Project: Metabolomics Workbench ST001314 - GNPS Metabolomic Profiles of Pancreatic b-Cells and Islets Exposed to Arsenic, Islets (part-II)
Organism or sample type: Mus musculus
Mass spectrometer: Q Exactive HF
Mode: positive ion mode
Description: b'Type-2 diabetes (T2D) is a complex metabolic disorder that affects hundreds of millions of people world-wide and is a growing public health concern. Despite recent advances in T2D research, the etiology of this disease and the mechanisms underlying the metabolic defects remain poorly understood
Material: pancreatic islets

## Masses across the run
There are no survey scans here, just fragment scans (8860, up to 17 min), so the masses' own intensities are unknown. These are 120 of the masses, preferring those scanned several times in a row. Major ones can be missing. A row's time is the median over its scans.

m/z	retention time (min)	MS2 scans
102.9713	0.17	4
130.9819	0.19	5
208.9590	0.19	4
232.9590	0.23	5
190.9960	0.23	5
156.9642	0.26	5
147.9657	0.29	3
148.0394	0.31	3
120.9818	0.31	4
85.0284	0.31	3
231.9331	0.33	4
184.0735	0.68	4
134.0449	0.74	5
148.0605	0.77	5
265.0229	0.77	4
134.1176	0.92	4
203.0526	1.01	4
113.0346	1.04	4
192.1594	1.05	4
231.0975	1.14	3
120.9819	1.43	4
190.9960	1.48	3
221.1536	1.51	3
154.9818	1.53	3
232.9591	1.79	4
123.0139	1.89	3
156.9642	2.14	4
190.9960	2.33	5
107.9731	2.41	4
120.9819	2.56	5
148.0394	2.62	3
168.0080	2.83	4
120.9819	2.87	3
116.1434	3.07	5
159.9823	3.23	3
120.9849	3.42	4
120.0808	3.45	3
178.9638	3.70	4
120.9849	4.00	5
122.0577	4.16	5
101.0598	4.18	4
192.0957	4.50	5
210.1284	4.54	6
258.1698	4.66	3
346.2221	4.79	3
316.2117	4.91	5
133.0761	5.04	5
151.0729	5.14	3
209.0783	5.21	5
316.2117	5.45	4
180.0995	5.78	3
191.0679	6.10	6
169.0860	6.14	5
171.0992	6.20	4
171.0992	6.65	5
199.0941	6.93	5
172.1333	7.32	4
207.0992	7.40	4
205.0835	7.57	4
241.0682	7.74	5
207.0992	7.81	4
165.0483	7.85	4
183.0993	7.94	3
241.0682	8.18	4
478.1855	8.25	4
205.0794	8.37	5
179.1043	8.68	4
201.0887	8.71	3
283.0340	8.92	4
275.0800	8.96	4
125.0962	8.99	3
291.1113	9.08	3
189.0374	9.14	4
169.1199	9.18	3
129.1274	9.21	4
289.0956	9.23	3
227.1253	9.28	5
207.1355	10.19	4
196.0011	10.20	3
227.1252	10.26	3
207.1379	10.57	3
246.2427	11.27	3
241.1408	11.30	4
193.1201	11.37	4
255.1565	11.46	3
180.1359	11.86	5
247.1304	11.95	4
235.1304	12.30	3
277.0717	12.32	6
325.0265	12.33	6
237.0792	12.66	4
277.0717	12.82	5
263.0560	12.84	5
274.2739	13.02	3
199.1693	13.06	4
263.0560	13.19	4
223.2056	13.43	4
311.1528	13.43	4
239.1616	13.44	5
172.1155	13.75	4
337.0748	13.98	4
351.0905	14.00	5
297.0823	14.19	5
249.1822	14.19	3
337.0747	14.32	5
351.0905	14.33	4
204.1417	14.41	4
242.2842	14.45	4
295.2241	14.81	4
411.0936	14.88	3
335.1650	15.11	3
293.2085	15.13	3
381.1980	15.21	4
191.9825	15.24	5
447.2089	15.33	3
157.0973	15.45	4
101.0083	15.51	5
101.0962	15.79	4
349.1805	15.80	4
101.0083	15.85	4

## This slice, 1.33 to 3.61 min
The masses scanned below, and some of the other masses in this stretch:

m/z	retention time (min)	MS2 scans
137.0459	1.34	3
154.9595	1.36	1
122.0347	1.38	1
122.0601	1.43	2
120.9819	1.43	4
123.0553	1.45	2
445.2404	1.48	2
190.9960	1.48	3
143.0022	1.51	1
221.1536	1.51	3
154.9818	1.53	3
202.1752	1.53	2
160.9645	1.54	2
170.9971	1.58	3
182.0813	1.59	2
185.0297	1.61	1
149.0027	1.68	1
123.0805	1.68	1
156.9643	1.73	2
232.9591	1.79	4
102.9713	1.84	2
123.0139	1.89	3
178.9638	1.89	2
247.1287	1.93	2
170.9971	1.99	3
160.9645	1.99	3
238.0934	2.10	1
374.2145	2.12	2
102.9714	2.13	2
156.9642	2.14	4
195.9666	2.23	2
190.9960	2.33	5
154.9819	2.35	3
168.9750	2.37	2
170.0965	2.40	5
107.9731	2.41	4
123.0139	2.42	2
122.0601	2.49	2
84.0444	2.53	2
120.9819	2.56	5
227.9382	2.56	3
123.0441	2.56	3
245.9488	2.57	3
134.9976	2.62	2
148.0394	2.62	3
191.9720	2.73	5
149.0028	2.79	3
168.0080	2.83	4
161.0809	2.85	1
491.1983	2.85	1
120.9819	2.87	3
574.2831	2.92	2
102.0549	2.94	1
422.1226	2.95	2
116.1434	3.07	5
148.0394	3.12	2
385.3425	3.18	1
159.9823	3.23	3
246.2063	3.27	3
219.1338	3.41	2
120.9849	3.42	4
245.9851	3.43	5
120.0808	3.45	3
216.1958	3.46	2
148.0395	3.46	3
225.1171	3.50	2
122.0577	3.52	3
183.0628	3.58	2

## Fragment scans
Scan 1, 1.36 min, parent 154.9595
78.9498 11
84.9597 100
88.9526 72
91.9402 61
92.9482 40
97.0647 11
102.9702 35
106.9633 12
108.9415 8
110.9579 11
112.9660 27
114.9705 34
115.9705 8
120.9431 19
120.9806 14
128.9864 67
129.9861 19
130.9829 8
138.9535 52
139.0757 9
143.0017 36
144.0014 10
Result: Likely inorganic or metal-containing ion. Confidence 0.80.

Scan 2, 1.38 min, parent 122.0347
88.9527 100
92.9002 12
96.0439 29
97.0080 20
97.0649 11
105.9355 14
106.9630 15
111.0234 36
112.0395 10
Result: No formula scored well. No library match.

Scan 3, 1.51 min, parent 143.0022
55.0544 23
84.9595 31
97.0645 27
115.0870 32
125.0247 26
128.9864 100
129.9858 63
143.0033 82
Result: No formula scored well. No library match.

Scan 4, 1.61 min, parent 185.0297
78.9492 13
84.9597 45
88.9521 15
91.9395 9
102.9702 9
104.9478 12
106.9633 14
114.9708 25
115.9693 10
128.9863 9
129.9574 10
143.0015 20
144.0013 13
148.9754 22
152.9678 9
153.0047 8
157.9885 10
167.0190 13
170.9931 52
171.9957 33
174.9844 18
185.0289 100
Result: Likely inorganic or metal-containing ion. Confidence 0.65.

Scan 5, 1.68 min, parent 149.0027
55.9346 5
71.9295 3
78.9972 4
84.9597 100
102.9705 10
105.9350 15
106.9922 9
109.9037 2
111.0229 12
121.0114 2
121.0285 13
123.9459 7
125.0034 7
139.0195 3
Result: Likely calcium adduct ion: CaC5H5N2O+. Confidence 0.62.

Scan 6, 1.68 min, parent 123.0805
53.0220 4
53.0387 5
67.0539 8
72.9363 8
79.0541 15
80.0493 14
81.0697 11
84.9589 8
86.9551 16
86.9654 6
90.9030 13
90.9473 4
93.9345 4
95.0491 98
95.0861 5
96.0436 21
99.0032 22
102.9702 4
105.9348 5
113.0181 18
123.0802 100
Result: Ion C8H11O+, likely [M+H]+ of C8H10O; structure open. Confidence 0.95.
Fragment ions:
  m/z 53.0387 C4H5+
  m/z 67.0539 C5H7+
  m/z 79.0541 C6H7+
  m/z 81.0697 C6H9+
  m/z 95.0491 C6H7O+
  m/z 95.0861 C7H11+
  m/z 123.0802 C8H11O+ (precursor)
Candidates for C8H10O [M+H]+, with the chance of each:
  4-Ethylphenol, CCc1ccc(O)cc1 0.24
  2-Ethylphenol, CCc1ccccc1O 0.15
  Ethyl phenyl ether, CCOc1ccccc1 0.08
  3-Ethylphenol, CCc1cccc(O)c1 0.08
  not listed 0.45

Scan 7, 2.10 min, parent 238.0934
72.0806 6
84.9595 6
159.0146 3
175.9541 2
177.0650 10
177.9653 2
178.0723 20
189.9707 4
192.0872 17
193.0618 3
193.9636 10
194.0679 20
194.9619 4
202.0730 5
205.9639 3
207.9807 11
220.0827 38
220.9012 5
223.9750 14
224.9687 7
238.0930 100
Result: Ion C9H12N5O3+, likely [M+H]+ of C9H11N5O3; structure open. Confidence 0.99. Likely class: Pteridines and derivatives.
Fragment ions:
  m/z 178.0723 C7H8N5O+
  m/z 192.0872 C8H10N5O+
  m/z 194.0679 C7H8N5O2+
  m/z 202.0730 C9H8N5O+
  m/z 220.0827 C9H10N5O2+
  m/z 238.0930 C9H12N5O3+ (precursor)
Candidates for C9H11N5O3 [M+H]+, with the chance of each:
  7-[(1R,2S)-1,2-dihydroxypropyl]-2-imino-4aH-pteridin-4-one, CC(O)C(O)C1=NC2=NC(=N)NC(=O)C2N=C1 0.21
  Biopterin, CC(O)C(O)c1cnc2[nH]c(=N)nc(O)c2n1 0.21
  not listed 0.58

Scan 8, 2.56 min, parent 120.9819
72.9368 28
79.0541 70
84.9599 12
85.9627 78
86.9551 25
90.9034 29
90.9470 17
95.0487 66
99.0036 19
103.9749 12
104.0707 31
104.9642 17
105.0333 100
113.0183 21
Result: Precursor loses 2 H2O to 84.9599. No formula scored well. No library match.

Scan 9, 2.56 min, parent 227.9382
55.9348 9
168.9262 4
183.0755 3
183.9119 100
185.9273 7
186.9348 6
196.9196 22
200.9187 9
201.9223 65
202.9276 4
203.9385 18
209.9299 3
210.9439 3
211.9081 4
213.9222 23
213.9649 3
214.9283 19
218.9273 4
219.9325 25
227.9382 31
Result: Likely inorganic or metal-containing ion. Confidence 0.80.

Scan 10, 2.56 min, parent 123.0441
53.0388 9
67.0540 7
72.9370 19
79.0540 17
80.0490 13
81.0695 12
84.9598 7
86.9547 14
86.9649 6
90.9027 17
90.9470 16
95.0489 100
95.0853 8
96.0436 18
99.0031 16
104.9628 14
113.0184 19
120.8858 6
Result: Ion C7H7O2+, likely [M+H]+ of C7H6O2; structure open.

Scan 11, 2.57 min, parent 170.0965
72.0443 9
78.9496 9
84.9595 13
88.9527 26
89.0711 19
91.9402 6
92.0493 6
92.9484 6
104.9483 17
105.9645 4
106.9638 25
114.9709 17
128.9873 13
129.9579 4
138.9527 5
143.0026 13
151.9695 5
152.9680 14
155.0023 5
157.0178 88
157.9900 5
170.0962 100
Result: Best ion formula, uncertain: C12H12N+. Much of the strong signal is not assigned to this ion.

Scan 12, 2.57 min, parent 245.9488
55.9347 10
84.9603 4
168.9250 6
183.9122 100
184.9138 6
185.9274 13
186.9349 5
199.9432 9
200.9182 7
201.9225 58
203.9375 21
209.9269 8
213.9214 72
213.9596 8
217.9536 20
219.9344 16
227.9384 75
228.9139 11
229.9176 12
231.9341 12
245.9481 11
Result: Likely inorganic or metal-containing ion. Confidence 0.80.

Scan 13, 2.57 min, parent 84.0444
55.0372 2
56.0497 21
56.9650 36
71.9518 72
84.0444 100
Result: Ion formula C4H6NO+; adduct and structure open. Possibly formed in the source.

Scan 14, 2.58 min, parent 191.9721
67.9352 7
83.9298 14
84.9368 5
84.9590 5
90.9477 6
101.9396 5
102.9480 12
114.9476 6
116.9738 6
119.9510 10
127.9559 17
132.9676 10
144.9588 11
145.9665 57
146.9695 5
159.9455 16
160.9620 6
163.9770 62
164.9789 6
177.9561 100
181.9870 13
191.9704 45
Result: Likely inorganic or metal-containing ion. Confidence 0.80.

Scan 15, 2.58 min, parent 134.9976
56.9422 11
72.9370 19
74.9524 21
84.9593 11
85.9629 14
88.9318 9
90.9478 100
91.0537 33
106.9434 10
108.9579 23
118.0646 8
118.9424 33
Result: Likely inorganic or metal-containing ion. Confidence 0.80.

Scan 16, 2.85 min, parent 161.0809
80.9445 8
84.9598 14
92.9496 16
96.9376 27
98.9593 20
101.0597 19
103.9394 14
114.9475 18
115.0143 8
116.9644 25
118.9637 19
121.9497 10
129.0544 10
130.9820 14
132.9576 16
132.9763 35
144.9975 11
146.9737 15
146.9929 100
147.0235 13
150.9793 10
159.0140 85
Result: Ion C7H13O4+, likely [M+H]+ of C7H12O4; structure open. Much of the strong signal is not assigned to this ion.

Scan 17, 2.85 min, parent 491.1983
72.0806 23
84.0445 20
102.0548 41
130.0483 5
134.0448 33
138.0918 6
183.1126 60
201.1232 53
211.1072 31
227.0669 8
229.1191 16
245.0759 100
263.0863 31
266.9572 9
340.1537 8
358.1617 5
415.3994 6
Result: Ion C19H31N4O11+, likely [M+H]+ of C19H30N4O11; structure open. Confidence 1.00. Likely class: Polypeptides.
Fragment ions:
  m/z 72.0806 C4H10N+
  m/z 84.0445 C4H6NO+
  m/z 102.0548 C4H8NO2+
  m/z 134.0448 C4H8NO4+
  m/z 138.0918 C8H12NO+
  m/z 183.1126 C9H15N2O2+
  m/z 201.1232 C9H17N2O3+
  m/z 211.1072 C10H15N2O3+
  m/z 227.0669 C9H11N2O5+
  m/z 245.0759 C9H13N2O6+
  m/z 263.0863 C9H15N2O7+
Candidates for C19H30N4O11 [M+H]+, with the chance of each:
  CC(C)C(NC(=O)C(N)CCC(=O)O)C(=O)NC(CCC(=O)O)C(=O)NC(CC(=O)O)C(=O)O (in silico) 0.18
  not listed 0.82

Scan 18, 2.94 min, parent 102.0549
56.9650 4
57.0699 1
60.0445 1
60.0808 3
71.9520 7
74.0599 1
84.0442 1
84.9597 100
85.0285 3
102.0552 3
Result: Ion formula C4H8NO2+; adduct and structure open. Much of the strong signal is not assigned to this ion.

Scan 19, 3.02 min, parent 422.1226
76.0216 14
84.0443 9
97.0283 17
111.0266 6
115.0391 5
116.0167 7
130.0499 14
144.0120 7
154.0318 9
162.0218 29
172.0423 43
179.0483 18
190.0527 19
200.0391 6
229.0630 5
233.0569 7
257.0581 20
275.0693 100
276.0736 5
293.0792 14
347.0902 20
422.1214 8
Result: Ion C15H24N3O9S+, likely [M+H]+ of C15H23N3O9S; structure open. Confidence 0.97. Likely class: Carboxylic acids and derivatives.
Fragment ions:
  m/z 76.0216 C2H6NS+
  m/z 84.0443 C4H6NO+
  m/z 97.0283 C5H5O2+
  m/z 111.0266 C6H7S+
  m/z 115.0391 C5H7O3+
  m/z 116.0167 C4H6NOS+
  m/z 130.0499 C5H8NO3+
  m/z 144.0120 C5H6NO2S+
  m/z 154.0318 C7H8NOS+
  m/z 162.0218 C5H8NO3S+
  m/z 172.0423 C7H10NO2S+
  m/z 190.0527 C7H12NO3S+
  m/z 200.0391 C4H10NO8+
  m/z 257.0581 C10H13N2O4S+
  m/z 275.0693 C10H15N2O5S+
  m/z 293.0792 C10H17N2O6S+
  m/z 347.0902 C13H19N2O7S+
  m/z 422.1214 C15H24N3O9S+ (precursor)

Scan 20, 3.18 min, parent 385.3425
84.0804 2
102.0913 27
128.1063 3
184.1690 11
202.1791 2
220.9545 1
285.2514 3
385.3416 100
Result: Ion C22H45N2O3+, likely [M+H]+ of C22H44N2O3; structure open. Confidence 0.97.
Fragment ions:
  m/z 84.0804 C5H10N+
  m/z 102.0913 C5H12NO+
  m/z 128.1063 C7H14NO+
  m/z 184.1690 C11H22NO+
  m/z 202.1791 C11H24NO2+
  m/z 385.3416 C22H45N2O3+ (precursor)

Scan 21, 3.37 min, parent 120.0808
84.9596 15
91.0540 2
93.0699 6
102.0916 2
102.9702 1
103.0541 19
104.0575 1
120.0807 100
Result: Ion formula C8H10N+; adduct and structure open. Confidence 1.00.
Fragment ions:
  m/z 91.0540 C7H7+
  m/z 93.0699 C7H9+
  m/z 103.0541 C8H7+
  m/z 120.0807 C8H10N+ (precursor)

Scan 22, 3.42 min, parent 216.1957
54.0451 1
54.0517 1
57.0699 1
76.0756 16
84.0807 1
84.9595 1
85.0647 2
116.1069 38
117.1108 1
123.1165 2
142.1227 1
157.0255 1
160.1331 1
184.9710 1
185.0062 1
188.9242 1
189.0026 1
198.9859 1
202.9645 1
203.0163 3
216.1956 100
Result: Ion C12H26NO2+, likely [M+H]+ of C12H25NO2; structure open. Confidence 0.98.
Fragment ions:
  m/z 76.0756 C3H10NO+
  m/z 85.0647 C5H9O+
  m/z 116.1069 C6H14NO+
  m/z 123.1165 C9H15+
  m/z 216.1956 C12H26NO2+ (precursor)

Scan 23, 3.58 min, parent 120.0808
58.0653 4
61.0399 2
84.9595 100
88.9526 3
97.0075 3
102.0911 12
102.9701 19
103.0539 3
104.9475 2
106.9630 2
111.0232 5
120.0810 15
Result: Ion formula C8H10N+; adduct and structure open. Much of the strong signal is not assigned to this ion.

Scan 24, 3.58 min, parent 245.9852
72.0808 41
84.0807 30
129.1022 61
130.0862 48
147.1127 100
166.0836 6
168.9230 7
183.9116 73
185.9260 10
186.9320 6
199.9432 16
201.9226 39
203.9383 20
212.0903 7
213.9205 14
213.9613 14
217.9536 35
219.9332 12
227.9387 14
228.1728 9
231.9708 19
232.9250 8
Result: Likely inorganic or metal-containing ion. This scan alone may not settle the call. Confidence 0.78.

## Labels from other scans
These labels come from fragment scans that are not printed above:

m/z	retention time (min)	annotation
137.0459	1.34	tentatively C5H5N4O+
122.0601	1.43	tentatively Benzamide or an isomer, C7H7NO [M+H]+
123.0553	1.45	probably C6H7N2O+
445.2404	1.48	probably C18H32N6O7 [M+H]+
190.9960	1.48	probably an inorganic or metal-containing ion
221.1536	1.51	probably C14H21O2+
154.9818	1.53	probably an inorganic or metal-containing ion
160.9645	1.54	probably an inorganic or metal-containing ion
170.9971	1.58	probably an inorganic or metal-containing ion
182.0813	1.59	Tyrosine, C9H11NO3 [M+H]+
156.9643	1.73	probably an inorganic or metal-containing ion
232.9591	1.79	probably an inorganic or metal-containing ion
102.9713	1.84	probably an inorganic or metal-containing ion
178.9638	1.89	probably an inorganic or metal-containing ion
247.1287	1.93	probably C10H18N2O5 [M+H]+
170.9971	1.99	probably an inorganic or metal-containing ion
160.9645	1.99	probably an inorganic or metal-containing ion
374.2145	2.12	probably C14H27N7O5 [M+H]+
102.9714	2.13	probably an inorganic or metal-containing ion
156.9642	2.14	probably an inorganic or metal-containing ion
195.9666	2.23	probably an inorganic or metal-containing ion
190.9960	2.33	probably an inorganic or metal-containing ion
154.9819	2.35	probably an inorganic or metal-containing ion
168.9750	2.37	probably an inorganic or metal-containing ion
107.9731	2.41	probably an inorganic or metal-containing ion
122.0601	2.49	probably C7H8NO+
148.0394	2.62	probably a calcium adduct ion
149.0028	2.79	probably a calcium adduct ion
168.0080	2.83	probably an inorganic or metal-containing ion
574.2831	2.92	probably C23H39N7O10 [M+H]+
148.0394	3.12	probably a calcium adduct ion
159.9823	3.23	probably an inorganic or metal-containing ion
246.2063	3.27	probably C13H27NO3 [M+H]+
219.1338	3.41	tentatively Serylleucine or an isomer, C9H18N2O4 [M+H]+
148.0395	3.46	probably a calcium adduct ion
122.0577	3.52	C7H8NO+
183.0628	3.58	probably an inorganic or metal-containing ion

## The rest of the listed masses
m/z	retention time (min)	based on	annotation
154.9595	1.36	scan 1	probably an inorganic or metal-containing ion
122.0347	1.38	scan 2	not assigned
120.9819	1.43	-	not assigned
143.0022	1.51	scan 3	not assigned
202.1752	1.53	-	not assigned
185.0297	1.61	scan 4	probably an inorganic or metal-containing ion
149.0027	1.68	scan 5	probably a calcium adduct ion
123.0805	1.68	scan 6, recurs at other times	probably C8H10O [M+H]+ (perhaps background, or a peak's tail)
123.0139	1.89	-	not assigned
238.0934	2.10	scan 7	probably C9H11N5O3 [M+H]+
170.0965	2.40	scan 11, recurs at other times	tentatively C12H12N+ (the spectrum may be mixed) (perhaps background, or a peak's tail)
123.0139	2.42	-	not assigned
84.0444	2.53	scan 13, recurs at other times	probably C4H6NO+ (perhaps background, or a peak's tail)
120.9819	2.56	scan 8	not assigned
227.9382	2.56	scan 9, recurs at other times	probably an inorganic or metal-containing ion (perhaps background, or a peak's tail)
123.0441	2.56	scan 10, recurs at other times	probably C7H6O2 [M+H]+ (perhaps background, or a peak's tail)
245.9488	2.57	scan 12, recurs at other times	probably an inorganic or metal-containing ion (perhaps background, or a peak's tail)
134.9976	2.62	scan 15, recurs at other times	probably an inorganic or metal-containing ion (perhaps background, or a peak's tail)
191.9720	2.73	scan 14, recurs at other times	probably an inorganic or metal-containing ion (perhaps background, or a peak's tail)
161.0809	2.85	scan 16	probably C7H12O4 [M+H]+ (the spectrum may be mixed)
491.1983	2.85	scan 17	probably C19H30N4O11 [M+H]+
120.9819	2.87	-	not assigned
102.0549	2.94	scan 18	probably C4H8NO2+ (the spectrum may be mixed)
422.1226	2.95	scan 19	probably C15H23N3O9S [M+H]+
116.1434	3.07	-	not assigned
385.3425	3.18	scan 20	probably C22H44N2O3 [M+H]+
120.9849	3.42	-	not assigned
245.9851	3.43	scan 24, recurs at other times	probably an inorganic or metal-containing ion (perhaps background, or a peak's tail)
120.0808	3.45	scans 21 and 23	C8H10N+
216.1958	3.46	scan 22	probably C12H25NO2 [M+H]+
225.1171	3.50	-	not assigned